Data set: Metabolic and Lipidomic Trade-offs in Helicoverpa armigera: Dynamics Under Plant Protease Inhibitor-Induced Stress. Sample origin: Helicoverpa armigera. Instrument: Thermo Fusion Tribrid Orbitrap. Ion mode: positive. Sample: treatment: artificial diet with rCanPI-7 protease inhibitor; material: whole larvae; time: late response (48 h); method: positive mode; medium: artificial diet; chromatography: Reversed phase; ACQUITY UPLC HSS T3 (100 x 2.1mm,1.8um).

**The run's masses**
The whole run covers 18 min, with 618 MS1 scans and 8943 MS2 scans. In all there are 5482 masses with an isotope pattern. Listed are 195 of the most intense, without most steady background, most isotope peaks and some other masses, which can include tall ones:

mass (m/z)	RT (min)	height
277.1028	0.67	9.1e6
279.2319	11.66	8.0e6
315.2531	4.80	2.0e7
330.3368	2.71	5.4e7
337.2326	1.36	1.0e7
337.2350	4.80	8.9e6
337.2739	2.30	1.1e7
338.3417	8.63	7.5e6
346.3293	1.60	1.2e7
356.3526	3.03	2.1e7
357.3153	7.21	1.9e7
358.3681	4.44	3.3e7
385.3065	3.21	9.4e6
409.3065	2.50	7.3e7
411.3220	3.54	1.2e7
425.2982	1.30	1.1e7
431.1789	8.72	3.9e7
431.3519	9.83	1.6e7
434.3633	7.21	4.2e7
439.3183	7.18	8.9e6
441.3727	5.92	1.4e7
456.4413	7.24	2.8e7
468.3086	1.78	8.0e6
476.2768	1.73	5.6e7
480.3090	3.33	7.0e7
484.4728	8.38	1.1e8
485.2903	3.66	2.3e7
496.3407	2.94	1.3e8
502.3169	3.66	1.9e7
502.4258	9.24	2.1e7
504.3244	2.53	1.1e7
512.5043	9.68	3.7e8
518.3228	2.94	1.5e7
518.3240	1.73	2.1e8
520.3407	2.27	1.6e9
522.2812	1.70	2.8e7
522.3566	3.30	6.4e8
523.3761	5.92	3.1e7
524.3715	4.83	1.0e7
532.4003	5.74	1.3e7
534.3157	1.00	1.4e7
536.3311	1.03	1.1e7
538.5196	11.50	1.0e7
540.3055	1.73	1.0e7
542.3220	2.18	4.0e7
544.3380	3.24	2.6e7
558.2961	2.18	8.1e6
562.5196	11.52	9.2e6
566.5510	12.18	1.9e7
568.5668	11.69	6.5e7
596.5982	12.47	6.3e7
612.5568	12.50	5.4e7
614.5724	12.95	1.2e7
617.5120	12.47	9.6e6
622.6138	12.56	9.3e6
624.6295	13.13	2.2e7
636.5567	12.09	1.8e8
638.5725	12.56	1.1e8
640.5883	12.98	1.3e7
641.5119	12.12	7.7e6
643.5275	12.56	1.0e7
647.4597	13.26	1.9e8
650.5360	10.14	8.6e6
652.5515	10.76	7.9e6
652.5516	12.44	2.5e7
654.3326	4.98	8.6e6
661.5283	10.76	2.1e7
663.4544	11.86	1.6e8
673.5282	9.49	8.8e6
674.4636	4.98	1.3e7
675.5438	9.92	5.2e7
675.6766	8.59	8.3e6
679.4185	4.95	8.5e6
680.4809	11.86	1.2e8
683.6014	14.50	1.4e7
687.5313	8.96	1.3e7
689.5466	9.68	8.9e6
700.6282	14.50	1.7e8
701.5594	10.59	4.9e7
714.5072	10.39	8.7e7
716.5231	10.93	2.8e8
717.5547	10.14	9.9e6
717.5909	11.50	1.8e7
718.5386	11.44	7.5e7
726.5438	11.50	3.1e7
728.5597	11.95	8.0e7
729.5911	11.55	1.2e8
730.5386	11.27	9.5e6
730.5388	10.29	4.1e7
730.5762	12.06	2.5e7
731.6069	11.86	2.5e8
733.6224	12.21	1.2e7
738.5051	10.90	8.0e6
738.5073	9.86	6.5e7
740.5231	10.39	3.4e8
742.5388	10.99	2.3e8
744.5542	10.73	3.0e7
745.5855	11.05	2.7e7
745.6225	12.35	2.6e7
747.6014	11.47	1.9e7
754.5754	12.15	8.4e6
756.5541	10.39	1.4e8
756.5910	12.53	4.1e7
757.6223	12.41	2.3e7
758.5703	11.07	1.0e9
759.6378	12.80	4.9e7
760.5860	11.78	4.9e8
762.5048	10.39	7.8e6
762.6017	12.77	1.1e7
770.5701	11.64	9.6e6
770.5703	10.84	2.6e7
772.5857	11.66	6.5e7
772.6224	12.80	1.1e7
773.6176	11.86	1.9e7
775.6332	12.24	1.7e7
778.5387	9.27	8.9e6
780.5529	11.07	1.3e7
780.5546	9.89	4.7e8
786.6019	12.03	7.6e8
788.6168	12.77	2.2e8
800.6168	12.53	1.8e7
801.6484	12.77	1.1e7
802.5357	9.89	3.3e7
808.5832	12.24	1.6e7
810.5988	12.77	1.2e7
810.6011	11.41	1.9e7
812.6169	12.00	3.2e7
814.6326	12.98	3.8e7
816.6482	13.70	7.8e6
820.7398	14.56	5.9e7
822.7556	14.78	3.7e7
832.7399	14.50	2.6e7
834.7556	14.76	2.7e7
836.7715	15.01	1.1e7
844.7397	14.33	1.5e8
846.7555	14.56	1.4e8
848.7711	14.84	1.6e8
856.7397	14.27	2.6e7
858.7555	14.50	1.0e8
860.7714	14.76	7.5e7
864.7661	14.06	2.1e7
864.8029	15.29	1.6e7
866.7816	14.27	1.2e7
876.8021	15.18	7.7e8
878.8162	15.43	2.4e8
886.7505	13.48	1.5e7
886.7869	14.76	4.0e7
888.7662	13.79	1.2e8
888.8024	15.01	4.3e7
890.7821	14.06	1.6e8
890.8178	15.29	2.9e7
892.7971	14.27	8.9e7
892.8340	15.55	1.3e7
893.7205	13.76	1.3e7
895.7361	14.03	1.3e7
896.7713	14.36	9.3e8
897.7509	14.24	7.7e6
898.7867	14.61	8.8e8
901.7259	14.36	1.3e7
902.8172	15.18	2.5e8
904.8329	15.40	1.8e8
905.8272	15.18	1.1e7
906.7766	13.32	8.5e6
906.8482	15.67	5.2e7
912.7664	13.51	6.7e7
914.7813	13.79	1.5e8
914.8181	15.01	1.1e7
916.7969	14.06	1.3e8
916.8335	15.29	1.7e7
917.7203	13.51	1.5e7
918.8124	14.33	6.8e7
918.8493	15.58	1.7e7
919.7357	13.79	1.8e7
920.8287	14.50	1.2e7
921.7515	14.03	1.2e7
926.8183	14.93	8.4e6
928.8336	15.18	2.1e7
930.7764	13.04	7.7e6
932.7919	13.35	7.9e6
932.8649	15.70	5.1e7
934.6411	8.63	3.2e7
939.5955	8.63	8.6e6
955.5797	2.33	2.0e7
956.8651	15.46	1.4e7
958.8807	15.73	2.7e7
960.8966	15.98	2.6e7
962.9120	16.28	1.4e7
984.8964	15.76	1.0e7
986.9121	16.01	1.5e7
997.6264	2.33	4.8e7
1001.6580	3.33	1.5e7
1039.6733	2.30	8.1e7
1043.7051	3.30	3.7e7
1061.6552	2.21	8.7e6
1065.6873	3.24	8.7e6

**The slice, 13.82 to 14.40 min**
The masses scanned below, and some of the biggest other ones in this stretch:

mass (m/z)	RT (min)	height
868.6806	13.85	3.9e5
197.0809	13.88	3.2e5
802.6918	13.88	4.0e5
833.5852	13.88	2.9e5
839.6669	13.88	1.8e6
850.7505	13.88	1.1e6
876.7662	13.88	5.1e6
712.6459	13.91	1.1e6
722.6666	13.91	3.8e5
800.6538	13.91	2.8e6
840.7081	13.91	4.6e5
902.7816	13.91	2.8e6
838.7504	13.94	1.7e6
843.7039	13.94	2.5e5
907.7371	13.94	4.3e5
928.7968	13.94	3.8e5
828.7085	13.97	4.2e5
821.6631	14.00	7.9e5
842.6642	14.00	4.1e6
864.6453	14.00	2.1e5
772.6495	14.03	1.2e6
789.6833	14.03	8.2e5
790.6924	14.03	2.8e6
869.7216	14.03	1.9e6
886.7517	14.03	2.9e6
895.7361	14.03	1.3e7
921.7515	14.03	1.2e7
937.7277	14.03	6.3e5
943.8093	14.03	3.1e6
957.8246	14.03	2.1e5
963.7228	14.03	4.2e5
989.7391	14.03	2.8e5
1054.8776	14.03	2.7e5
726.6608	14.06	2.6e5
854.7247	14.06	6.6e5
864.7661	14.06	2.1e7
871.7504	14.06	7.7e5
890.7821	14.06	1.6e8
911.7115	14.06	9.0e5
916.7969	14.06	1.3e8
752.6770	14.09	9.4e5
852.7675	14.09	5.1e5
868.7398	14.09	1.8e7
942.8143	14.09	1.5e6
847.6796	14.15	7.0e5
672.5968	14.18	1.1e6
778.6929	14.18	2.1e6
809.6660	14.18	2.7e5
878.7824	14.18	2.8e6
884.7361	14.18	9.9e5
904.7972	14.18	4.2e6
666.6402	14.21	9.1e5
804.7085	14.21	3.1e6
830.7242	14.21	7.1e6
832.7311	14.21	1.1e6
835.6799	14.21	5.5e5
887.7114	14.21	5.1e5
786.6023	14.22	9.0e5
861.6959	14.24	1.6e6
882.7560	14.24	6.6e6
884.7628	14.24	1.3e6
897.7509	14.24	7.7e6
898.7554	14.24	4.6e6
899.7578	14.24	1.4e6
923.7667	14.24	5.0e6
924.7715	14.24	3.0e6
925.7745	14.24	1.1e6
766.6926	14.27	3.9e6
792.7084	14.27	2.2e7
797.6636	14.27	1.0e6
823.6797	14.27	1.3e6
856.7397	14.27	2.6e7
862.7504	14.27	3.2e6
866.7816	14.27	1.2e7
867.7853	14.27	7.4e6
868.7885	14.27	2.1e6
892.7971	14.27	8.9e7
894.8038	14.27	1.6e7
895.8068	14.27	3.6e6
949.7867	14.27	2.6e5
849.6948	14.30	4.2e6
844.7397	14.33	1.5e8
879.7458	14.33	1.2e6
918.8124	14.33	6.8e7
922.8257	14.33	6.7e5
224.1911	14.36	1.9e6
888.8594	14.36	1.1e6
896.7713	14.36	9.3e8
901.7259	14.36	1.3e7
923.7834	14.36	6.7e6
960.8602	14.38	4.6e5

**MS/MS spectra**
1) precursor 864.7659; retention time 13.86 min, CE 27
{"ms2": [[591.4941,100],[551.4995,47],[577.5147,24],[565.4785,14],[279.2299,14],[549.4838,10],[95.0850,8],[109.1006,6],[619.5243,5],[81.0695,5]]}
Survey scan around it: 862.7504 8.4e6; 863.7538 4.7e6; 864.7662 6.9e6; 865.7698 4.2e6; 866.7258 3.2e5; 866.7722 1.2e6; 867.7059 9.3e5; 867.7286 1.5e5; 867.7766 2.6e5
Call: Ion formula probably C53H102NO7+.

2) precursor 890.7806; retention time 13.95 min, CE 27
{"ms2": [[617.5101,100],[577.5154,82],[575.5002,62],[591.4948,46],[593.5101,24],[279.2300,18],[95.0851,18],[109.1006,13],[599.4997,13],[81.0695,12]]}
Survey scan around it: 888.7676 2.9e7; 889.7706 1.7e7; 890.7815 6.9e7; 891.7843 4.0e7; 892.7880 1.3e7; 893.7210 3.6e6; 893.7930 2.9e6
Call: Fragment formulas: 617.5101 C39H69O5+, 577.5154 C37H69O4+, 575.5002 C37H67O4+. Ion formula probably C55H104NO7+.

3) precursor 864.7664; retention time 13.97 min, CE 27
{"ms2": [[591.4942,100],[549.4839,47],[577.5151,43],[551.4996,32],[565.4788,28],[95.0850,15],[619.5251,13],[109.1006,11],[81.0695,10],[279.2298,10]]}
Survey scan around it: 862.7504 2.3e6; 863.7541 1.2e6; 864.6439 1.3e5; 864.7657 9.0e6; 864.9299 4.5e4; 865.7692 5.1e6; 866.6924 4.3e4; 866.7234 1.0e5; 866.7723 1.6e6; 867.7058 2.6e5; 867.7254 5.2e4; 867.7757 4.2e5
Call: Assigned ions: 591.4942 C37H67O5+, 549.4839 C35H65O4+. Ion formula probably C53H102NO7+.

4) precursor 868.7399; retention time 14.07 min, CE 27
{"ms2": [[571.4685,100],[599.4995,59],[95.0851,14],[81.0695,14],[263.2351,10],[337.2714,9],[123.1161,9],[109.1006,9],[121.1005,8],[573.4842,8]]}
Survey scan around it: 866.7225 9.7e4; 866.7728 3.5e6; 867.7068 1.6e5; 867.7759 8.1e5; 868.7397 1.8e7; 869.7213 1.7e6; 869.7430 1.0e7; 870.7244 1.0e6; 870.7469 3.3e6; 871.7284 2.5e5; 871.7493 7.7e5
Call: Peaks explained: 599.4995 C39H67O4+, 571.4685 C37H63O4+, 337.2714 C21H37O3+, 263.2351 C18H31O+, 95.0851 C7H11+, 81.0695 C6H9+. triacylglycerol; TG 52:6; C55H94O6; [M+NH4]+.

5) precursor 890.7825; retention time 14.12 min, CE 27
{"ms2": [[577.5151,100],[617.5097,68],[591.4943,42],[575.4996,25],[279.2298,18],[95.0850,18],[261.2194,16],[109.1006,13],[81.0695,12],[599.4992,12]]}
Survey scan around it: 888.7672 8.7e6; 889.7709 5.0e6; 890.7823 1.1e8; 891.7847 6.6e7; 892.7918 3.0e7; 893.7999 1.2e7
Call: Fragment formulas: 617.5097 C39H69O5+, 591.4943 C37H67O5+, 577.5151 C37H69O4+, 575.4996 C37H67O4+. Ion formula probably C55H104NO7+.

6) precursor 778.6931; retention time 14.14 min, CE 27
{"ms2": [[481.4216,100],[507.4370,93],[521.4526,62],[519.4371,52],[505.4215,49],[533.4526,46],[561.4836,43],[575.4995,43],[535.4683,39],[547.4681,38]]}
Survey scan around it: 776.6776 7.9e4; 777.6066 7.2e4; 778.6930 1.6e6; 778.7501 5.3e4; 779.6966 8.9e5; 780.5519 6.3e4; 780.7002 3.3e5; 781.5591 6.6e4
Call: Peaks explained: 533.4526 C34H61O4+, 521.4526 C33H61O4+, 519.4371 C33H59O4+, 507.4370 C32H59O4+, 505.4215 C32H57O4+, 481.4216 C30H57O4+. triacylglycerol; TG 45:2; C48H88O6; [M+NH4]+.

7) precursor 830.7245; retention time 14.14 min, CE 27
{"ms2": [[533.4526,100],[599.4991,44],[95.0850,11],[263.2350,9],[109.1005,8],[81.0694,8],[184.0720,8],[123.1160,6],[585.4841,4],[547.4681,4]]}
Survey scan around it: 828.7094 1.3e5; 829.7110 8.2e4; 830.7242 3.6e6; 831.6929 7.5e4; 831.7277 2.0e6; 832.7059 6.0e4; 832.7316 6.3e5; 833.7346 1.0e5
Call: Peaks explained: 599.4991 C39H67O4+, 533.4526 C34H61O4+, 263.2350 C18H31O+, 95.0850 C7H11+. [M+NH4]+ of TG 49:4, C52H92O6 (rule-based lipid annotation).

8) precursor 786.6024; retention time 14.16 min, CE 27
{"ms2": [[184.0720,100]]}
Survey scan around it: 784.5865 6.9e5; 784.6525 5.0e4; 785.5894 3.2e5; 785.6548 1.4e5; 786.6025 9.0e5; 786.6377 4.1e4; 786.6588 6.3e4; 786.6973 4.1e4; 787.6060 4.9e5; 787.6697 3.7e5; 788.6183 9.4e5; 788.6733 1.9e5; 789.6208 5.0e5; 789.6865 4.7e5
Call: Ion formula C44H85NO8P+; adduct and structure open. (p = 1.00) Class: Glycerophospholipids.

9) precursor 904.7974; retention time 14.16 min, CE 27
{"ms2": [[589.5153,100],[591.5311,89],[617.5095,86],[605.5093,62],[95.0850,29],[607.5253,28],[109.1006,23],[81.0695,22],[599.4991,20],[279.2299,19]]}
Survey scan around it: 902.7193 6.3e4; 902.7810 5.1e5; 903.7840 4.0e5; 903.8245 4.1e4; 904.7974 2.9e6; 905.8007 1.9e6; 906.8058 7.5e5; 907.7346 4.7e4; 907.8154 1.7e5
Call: Fragment formulas: 617.5095 C39H69O5+, 605.5093 C38H69O5+, 591.5311 C38H71O4+, 589.5153 C38H69O4+. C56H106NO7+; most likely C56H102O7 as [M+NH4]+. No structure assigned. (p = 0.97) Class: Glycerolipids.

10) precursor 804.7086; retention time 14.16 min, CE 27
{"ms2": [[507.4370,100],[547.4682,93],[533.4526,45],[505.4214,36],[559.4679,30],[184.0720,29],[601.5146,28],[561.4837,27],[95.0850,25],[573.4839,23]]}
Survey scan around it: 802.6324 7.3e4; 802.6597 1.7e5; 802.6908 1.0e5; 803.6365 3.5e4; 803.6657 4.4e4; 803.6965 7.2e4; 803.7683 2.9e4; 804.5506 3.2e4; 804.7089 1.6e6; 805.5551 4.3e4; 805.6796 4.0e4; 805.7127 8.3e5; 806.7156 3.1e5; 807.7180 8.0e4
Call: Assigned product ions: 547.4682 C35H63O4+, 507.4370 C32H59O4+. Lipid: TG 47:3 (C50H90O6, [M+NH4]+).

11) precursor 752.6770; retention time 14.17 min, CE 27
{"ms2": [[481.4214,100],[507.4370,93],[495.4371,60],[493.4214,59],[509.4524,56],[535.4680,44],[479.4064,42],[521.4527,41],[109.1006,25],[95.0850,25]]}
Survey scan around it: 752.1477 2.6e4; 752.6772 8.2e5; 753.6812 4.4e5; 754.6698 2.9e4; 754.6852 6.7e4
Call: Assigned ions: 507.4370 C32H59O4+, 495.4371 C31H59O4+, 493.4214 C31H57O4+, 481.4214 C30H57O4+. triacylglycerol; TG 43:1; C46H86O6; [M+NH4]+. Sum composition; the individual chains are not resolved.

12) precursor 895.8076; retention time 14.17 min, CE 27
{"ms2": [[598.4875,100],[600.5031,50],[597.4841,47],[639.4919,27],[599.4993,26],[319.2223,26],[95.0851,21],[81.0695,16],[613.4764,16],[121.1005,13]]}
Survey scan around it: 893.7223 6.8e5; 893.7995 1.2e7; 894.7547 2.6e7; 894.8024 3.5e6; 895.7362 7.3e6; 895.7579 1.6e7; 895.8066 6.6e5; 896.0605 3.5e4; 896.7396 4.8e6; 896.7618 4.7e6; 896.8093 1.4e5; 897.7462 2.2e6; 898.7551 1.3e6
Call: Ion formula probably C54H107N2O7+. Another ion of the same compound would help confirm this. (p = 0.88) The spectrum may be mixed.

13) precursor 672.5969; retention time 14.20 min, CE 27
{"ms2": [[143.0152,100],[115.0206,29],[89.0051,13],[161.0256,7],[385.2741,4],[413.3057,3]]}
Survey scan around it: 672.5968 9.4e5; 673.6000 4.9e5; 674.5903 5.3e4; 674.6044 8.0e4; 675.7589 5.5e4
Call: Fragments: 143.0152 C6H7O2S+, 115.0206 C5H7OS+. [M+NH4]+ of C40H78O4S; a weak lead is hexadecyl 3-(3-octadecoxy-3-oxopropyl)sulfanylpropanoate, CCCCCCCCCCCCCCCCCCOC(=O)CCSCCC(=O)OCCCCCCCCCCCCCCCC or something close to it. (p = 0.55)

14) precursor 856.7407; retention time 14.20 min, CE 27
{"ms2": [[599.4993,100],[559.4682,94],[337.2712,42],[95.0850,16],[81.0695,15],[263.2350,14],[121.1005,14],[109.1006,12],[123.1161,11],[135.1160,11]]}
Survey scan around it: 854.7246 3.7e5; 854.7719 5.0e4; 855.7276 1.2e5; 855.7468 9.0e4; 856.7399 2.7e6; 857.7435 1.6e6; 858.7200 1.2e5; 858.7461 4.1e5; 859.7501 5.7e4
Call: Fragment formulas: 599.4993 C39H67O4+, 559.4682 C36H63O4+. triacylglycerol; TG 51:5; C54H94O6; [M+NH4]+.

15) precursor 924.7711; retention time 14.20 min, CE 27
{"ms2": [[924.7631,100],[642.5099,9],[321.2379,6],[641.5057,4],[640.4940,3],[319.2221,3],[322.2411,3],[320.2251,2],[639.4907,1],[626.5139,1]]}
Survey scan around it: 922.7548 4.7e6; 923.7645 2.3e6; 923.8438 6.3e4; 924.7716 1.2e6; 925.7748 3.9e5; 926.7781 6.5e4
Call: Ion formula C57H104NaO7+; adduct and structure open. What was isolated is the M+1 isotope of that ion.

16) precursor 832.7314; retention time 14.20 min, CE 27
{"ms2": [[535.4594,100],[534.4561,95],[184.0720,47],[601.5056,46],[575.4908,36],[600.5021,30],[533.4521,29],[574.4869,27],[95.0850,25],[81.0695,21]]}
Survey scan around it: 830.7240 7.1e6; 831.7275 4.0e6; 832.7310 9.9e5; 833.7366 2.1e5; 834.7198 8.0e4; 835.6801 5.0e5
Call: Fragments with one fitting formula: 95.0850 C7H11+, 81.0695 C6H9+.

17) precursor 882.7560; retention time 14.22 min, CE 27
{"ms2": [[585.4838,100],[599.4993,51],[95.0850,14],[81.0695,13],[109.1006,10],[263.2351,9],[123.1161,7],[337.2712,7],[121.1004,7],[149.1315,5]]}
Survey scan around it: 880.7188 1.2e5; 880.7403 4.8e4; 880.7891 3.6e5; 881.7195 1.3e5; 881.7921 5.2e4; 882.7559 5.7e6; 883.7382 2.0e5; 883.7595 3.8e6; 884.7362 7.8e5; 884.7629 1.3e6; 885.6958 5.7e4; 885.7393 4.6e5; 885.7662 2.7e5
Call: Peaks explained: 599.4993 C39H67O4+, 585.4838 C38H65O4+, 263.2351 C18H31O+, 109.1006 C8H13+, 95.0850 C7H11+, 81.0695 C6H9+. Lipid: TG 53:6 (C56H96O6, [M+NH4]+).

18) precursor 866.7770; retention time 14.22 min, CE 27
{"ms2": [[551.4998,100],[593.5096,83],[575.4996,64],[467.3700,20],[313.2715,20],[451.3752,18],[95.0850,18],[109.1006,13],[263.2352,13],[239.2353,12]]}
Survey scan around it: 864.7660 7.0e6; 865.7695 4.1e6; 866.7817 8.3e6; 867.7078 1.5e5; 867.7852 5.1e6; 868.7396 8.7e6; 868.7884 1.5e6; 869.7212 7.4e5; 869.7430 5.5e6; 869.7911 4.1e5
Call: Ion formula C53H104NO7+; adduct and structure open. (p = 0.91) Class: Glycerolipids. This scan alone may not settle the call.

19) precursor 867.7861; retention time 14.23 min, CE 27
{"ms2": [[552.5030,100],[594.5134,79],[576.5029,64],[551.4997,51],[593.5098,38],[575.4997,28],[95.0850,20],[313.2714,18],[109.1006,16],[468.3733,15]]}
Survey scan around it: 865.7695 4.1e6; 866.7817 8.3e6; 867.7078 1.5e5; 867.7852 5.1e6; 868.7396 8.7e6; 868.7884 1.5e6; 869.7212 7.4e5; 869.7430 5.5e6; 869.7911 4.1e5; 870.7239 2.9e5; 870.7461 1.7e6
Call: Ion formula C53H104NO7+; adduct and structure open. What was isolated is the M+1 isotope of that ion.

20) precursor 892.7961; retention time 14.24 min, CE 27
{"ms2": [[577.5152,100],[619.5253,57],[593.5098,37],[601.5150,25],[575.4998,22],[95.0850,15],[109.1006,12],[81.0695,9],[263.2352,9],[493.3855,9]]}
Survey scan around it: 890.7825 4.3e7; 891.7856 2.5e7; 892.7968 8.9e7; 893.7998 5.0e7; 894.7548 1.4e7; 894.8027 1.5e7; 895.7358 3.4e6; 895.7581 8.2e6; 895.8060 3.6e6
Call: C55H106NO7+; most likely C55H102O7 as [M+NH4]+. No structure assigned. (p = 0.90) Class: Glycerolipids. This scan alone may not settle the call.

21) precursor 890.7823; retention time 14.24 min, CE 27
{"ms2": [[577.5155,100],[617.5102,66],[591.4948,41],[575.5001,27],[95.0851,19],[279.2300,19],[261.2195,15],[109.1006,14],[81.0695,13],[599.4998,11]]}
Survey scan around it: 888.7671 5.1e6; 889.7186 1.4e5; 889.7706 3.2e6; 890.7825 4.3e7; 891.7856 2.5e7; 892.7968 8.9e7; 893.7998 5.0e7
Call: Assigned ions: 617.5102 C39H69O5+, 591.4948 C37H67O5+, 577.5155 C37H69O4+. Ion formula probably C55H104NO7+.

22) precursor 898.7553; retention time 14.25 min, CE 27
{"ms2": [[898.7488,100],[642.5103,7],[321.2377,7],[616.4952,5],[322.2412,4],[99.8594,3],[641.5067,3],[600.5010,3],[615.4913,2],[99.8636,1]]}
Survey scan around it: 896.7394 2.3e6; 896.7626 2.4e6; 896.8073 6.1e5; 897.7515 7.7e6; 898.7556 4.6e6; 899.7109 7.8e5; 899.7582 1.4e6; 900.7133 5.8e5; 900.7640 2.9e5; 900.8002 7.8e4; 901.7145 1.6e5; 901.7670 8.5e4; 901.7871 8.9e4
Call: Ion formula C55H102NaO7+; adduct and structure open. What was isolated is the M+1 isotope of that ion.

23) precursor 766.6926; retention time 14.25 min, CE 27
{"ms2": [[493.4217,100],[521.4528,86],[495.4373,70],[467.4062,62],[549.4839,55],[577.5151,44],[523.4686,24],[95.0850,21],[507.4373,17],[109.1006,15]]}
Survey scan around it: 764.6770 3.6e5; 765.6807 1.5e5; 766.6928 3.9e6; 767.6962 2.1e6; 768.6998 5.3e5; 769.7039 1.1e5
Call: Assigned product ions: 577.5151 C37H69O4+, 549.4839 C35H65O4+, 521.4528 C33H61O4+, 495.4373 C31H59O4+, 493.4217 C31H57O4+, 467.4062 C29H55O4+. Level 3: TG 44:1 | C47H88O6 | [M+NH4]+.

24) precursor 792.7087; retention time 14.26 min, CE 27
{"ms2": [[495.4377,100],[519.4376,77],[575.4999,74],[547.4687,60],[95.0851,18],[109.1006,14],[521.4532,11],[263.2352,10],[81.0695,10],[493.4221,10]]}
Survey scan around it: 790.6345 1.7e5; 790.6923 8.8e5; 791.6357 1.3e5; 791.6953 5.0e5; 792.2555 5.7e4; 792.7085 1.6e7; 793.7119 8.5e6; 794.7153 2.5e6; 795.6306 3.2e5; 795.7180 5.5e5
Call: Peaks explained: 575.4999 C37H67O4+, 547.4687 C35H63O4+, 519.4376 C33H59O4+, 495.4377 C31H59O4+, 109.1006 C8H13+, 95.0851 C7H11+. triacylglycerol; TG 46:2; C49H90O6; [M+NH4]+.

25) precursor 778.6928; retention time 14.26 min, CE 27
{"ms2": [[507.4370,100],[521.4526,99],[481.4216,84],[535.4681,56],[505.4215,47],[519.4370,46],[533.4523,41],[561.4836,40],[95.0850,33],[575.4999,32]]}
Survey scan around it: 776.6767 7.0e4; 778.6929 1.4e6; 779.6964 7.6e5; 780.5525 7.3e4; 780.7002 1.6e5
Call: [M+NH4]+ of TG 45:2, C48H88O6 (rule-based lipid annotation).

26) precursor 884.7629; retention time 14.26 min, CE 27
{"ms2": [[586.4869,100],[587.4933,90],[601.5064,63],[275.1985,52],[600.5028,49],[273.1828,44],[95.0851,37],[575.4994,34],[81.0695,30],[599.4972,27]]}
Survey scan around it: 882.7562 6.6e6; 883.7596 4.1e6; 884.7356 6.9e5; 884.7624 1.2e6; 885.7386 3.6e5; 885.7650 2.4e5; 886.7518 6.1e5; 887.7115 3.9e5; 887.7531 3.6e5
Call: Ion formula C56H100NO6+; adduct and structure open. What was isolated is the M+2 isotope of that ion.

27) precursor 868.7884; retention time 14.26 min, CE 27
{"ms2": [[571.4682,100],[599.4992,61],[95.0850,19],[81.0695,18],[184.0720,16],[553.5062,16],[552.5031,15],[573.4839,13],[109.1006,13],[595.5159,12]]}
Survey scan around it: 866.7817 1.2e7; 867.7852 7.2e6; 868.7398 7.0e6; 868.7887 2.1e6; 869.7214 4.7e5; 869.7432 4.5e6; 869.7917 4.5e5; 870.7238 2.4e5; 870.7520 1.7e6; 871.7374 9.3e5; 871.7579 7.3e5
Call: Ion formula probably C53H104NO7+. What was isolated is the M+2 isotope of that ion. The spectrum may be mixed.

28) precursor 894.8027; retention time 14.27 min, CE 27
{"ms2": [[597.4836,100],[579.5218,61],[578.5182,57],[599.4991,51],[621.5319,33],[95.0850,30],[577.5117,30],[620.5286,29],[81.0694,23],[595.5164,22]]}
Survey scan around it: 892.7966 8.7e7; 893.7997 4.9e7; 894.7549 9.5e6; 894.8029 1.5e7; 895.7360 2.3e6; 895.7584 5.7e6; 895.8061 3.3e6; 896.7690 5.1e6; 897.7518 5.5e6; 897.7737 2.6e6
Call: Ion formula C55H106NO7+; adduct and structure open. What was isolated is the M+2 isotope of that ion.

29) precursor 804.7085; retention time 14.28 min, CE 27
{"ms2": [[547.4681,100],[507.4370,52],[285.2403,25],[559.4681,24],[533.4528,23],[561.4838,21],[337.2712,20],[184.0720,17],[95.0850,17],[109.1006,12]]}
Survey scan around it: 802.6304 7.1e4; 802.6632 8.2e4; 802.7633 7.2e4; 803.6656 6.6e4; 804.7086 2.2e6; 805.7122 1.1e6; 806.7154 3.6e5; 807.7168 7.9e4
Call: Fragments: 561.4838 C36H65O4+, 559.4681 C36H63O4+, 547.4681 C35H63O4+, 533.4528 C34H61O4+, 507.4370 C32H59O4+, 285.2403 C17H33O3+. [M+NH4]+ of TG 47:3, C50H90O6 (rule-based lipid annotation).

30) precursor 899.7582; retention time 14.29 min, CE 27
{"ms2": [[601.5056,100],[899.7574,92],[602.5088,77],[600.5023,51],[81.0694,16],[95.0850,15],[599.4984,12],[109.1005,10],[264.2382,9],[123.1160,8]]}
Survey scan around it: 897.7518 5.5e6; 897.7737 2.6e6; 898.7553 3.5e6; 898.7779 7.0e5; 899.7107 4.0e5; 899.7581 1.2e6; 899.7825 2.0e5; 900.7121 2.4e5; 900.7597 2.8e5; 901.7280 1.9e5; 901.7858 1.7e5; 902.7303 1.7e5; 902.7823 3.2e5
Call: Ion formula C55H102NaO7+; adduct and structure open. What was isolated is the M+2 isotope of that ion.

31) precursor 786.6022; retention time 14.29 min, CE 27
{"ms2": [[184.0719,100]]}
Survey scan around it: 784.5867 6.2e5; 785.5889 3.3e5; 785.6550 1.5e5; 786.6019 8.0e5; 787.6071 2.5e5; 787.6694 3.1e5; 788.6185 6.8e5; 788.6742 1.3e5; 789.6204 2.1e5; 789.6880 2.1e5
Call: Ion formula C44H85NO8P+; adduct and structure open. (p = 1.00) Class: Glycerophospholipids.

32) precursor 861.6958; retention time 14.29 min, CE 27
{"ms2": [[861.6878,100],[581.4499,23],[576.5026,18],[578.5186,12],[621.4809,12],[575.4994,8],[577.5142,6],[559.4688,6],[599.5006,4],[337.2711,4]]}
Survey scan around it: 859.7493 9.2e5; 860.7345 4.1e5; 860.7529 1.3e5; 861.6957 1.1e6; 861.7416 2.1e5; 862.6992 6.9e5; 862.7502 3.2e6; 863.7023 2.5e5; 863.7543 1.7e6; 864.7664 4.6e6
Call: Appears at about the same time as scan 14, and together they fit one molecule, C54H94O6, as [M+NH4]+ there and [M+Na]+ here. The ion is then C54H94NaO6+.

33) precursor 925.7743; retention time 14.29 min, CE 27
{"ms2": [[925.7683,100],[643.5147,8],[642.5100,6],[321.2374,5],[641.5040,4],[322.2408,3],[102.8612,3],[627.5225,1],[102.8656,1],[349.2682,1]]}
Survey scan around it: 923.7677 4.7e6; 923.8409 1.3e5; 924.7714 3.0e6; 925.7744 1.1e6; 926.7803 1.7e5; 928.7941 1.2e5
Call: Ion formula probably C57H104NaO7+. What was isolated is the M+2 isotope of that ion.

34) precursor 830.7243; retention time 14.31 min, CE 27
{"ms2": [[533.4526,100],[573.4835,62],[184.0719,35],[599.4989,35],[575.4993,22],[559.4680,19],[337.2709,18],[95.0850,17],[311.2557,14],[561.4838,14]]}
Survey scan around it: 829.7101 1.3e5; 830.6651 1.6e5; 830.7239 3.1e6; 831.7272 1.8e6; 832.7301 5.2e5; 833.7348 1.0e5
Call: Fragments: 599.4989 C39H67O4+, 575.4993 C37H67O4+, 573.4835 C37H65O4+, 559.4680 C36H63O4+, 533.4526 C34H61O4+, 337.2709 C21H37O3+. [M+NH4]+ of TG 49:4, C52H92O6 (rule-based lipid annotation). Sum composition; the individual chains are not resolved.

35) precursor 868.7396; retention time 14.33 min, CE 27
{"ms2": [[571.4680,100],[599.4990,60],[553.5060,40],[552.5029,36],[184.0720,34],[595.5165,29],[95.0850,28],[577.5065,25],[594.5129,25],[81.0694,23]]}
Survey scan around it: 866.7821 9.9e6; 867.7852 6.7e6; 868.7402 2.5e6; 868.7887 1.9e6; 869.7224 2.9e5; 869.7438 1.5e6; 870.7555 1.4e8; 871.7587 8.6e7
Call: Assigned ions: 599.4990 C39H67O4+, 571.4680 C37H63O4+. Lipid: TG 52:6 (C55H94O6, [M+NH4]+). Sum composition; the individual chains are not resolved.

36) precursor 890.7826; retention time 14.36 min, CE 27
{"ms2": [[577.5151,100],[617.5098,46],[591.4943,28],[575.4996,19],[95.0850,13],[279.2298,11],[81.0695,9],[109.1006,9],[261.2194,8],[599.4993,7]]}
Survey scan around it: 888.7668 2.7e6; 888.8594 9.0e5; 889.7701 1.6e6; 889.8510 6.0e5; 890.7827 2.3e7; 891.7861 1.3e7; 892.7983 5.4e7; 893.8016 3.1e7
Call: Fragment formulas: 617.5098 C39H69O5+, 591.4943 C37H67O5+, 577.5151 C37H69O4+, 575.4996 C37H67O4+, 279.2298 C18H31O2+, 95.0850 C7H11+. Ion formula probably C55H104NO7+.

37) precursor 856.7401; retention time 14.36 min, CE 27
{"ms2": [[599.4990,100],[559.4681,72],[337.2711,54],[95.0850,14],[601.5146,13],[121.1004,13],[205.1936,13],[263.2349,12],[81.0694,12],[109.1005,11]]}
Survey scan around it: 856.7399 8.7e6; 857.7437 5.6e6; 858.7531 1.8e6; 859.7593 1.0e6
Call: Level 3: TG 51:5 | C54H94O6 | [M+NH4]+.

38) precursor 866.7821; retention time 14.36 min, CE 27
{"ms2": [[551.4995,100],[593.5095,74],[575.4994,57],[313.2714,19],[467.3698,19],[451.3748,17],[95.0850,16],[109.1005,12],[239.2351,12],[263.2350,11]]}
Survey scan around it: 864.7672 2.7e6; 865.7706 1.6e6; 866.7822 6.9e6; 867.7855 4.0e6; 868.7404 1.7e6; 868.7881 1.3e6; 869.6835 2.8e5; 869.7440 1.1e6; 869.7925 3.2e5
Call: Fragments: 593.5095 C37H69O5+, 551.4995 C35H67O4+. Ion formula C53H104NO7+; adduct and structure open. (p = 0.96) Class: Glycerolipids.

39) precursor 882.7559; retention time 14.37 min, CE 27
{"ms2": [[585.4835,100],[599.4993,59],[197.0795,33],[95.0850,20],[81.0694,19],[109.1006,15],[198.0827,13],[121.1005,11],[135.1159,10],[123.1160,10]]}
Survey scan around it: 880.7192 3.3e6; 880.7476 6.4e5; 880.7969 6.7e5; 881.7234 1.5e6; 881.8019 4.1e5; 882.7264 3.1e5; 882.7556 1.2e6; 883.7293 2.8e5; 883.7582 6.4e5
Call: Peaks explained: 599.4993 C39H67O4+, 585.4835 C38H65O4+, 197.0795 C10H13O4+, 95.0850 C7H11+. Lipid: TG 53:6 (C56H96O6, [M+NH4]+).

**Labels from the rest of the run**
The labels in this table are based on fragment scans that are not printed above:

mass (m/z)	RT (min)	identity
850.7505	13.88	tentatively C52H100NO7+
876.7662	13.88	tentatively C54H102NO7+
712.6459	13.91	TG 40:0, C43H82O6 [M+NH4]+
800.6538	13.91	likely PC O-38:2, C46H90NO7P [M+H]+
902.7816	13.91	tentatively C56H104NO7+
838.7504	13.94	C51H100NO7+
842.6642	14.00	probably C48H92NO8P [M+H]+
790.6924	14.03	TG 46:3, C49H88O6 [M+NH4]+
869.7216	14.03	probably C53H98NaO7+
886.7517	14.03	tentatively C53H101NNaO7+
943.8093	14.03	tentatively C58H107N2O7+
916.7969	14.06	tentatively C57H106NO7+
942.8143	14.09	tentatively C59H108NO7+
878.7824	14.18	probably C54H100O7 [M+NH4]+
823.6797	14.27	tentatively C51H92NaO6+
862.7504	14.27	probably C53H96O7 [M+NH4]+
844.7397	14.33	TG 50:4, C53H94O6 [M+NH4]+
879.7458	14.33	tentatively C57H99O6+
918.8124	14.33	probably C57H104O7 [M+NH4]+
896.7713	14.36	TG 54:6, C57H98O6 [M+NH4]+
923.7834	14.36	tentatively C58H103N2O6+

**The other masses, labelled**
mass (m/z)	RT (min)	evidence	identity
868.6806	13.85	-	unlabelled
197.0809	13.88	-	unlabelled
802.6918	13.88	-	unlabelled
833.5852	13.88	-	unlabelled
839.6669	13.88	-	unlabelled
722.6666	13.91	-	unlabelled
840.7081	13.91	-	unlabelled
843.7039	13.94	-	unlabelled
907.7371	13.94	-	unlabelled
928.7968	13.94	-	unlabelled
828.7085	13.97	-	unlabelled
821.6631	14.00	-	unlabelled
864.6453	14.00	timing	probably [M+Na]+ of the molecule that gives 842.6642 (C48H92NO8P)
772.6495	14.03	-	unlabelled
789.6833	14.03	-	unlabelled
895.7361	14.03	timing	probably [M+Na]+ of the molecule that gives 890.7821 (tentatively C55H100O7)
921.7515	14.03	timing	probably [M+Na]+ of the molecule that gives 916.7969 (tentatively C57H102O7)
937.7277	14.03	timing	probably [M+K]+ of the molecule that gives 916.7969 (tentatively C57H102O7)
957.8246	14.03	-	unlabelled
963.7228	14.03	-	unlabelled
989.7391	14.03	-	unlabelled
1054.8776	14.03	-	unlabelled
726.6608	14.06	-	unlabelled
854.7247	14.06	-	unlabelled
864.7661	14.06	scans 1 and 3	tentatively C53H102NO7+
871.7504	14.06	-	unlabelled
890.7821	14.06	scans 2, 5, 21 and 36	tentatively C55H104NO7+, which with 895.7361 and 911.7115 fits [M+NH4]+ of C55H100O7
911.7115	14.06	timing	probably [M+K]+ of the molecule that gives 890.7821 (tentatively C55H100O7)
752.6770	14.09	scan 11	TG 43:1, C46H86O6 [M+NH4]+
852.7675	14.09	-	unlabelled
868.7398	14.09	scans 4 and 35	TG 52:6, C55H94O6 [M+NH4]+
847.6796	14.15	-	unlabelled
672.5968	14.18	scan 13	tentatively hexadecyl 3-(3-octadecoxy-3-oxopropyl)sulfanylpropanoate or an isomer, C40H78O4S [M+NH4]+
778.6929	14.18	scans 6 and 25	TG 45:2, C48H88O6 [M+NH4]+
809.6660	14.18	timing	probably [M+Na]+ of the molecule that gives 804.7085 (TG 47:3)
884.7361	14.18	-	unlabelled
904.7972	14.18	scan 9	probably C56H102O7 [M+NH4]+
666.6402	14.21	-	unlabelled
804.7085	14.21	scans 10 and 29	TG 47:3, C50H90O6 [M+NH4]+
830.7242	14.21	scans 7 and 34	TG 49:4, C52H92O6 [M+NH4]+
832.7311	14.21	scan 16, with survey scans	probably an isotope peak of 830.7242
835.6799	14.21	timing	probably [M+Na]+ of the molecule that gives 830.7242 (TG 49:4)
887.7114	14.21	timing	probably [M+Na]+ of the molecule that gives 882.7560 (TG 53:6)
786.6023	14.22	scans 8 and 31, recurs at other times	C44H85NO8P+ (perhaps background, or a peak's tail)
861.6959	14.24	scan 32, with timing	probably [M+Na]+ of the molecule that gives 856.7397 (TG 51:5)
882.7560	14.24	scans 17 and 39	TG 53:6, C56H96O6 [M+NH4]+
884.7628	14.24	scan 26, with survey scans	probably an isotope peak of 882.7560
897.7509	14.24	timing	probably [M+Na]+ of the molecule that gives 892.7971 (C55H102O7)
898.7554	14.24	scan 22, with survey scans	probably an isotope peak of 897.7509
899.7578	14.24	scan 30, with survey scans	probably an isotope peak of 897.7509
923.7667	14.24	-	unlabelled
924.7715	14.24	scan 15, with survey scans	probably an isotope peak of 923.7667
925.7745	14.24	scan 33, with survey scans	probably an isotope peak of 923.7667
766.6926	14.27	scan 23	TG 44:1, C47H88O6 [M+NH4]+
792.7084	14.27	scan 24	TG 46:2, C49H90O6 [M+NH4]+
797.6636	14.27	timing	probably [M+Na]+ of the molecule that gives 792.7084 (TG 46:2)
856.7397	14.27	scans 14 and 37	TG 51:5, C54H94O6 [M+NH4]+
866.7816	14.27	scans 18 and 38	probably C53H104NO7+
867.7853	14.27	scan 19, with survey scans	probably an isotope peak of 866.7816
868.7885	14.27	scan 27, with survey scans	probably an isotope peak of 866.7816
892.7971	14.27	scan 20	probably C55H102O7 [M+NH4]+
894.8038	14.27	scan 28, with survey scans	probably an isotope peak of 892.7971
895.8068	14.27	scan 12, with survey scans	probably an isotope peak of 892.7971, and not the ion that its scan alone suggests
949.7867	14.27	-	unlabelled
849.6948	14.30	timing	probably [M+Na]+ of the molecule that gives 844.7397 (TG 50:4)
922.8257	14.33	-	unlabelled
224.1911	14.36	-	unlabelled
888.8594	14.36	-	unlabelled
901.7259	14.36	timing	probably [M+Na]+ of the molecule that gives 896.7713 (TG 54:6)
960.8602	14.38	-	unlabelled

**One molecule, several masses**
- At 14.00 min, 2 masses probably come from one molecule, C48H92NO8P: 842.6642 [M+H]+ and 864.6453 [M+Na]+.
- At 14.06 min, 3 masses probably come from one molecule, C55H100O7: 890.7821 [M+NH4]+, 895.7361 [M+Na]+ and 911.7115 [M+K]+.
- At 14.06 min, 3 masses probably come from one molecule, C57H102O7: 916.7969 [M+NH4]+, 921.7515 [M+Na]+ and 937.7277 [M+K]+.
- At 14.21 min, 2 masses probably come from one molecule, TG 49:4 (C52H92O6): 830.7242 [M+NH4]+ and 835.6799 [M+Na]+.
- At 14.21 min, 2 masses probably come from one molecule, TG 47:3 (C50H90O6): 804.7085 [M+NH4]+ and 809.6660 [M+Na]+.
- At 14.24 min, 2 masses probably come from one molecule, TG 53:6 (C56H96O6): 882.7560 [M+NH4]+ and 887.7114 [M+Na]+.
- At 14.27 min, 2 masses probably come from one molecule, TG 51:5 (C54H94O6): 856.7397 [M+NH4]+ and 861.6959 [M+Na]+.
- At 14.27 min, 2 masses probably come from one molecule, TG 46:2 (C49H90O6): 792.7084 [M+NH4]+ and 797.6636 [M+Na]+.
- At 14.27 min, 2 masses probably come from one molecule, C55H102O7: 892.7971 [M+NH4]+ and 897.7509 [M+Na]+.
- At 14.33 min, 2 masses probably come from one molecule, TG 50:4 (C53H94O6): 844.7397 [M+NH4]+ and 849.6948 [M+Na]+.
- At 14.36 min, 2 masses probably come from one molecule, TG 54:6 (C57H98O6): 896.7713 [M+NH4]+ and 901.7259 [M+Na]+.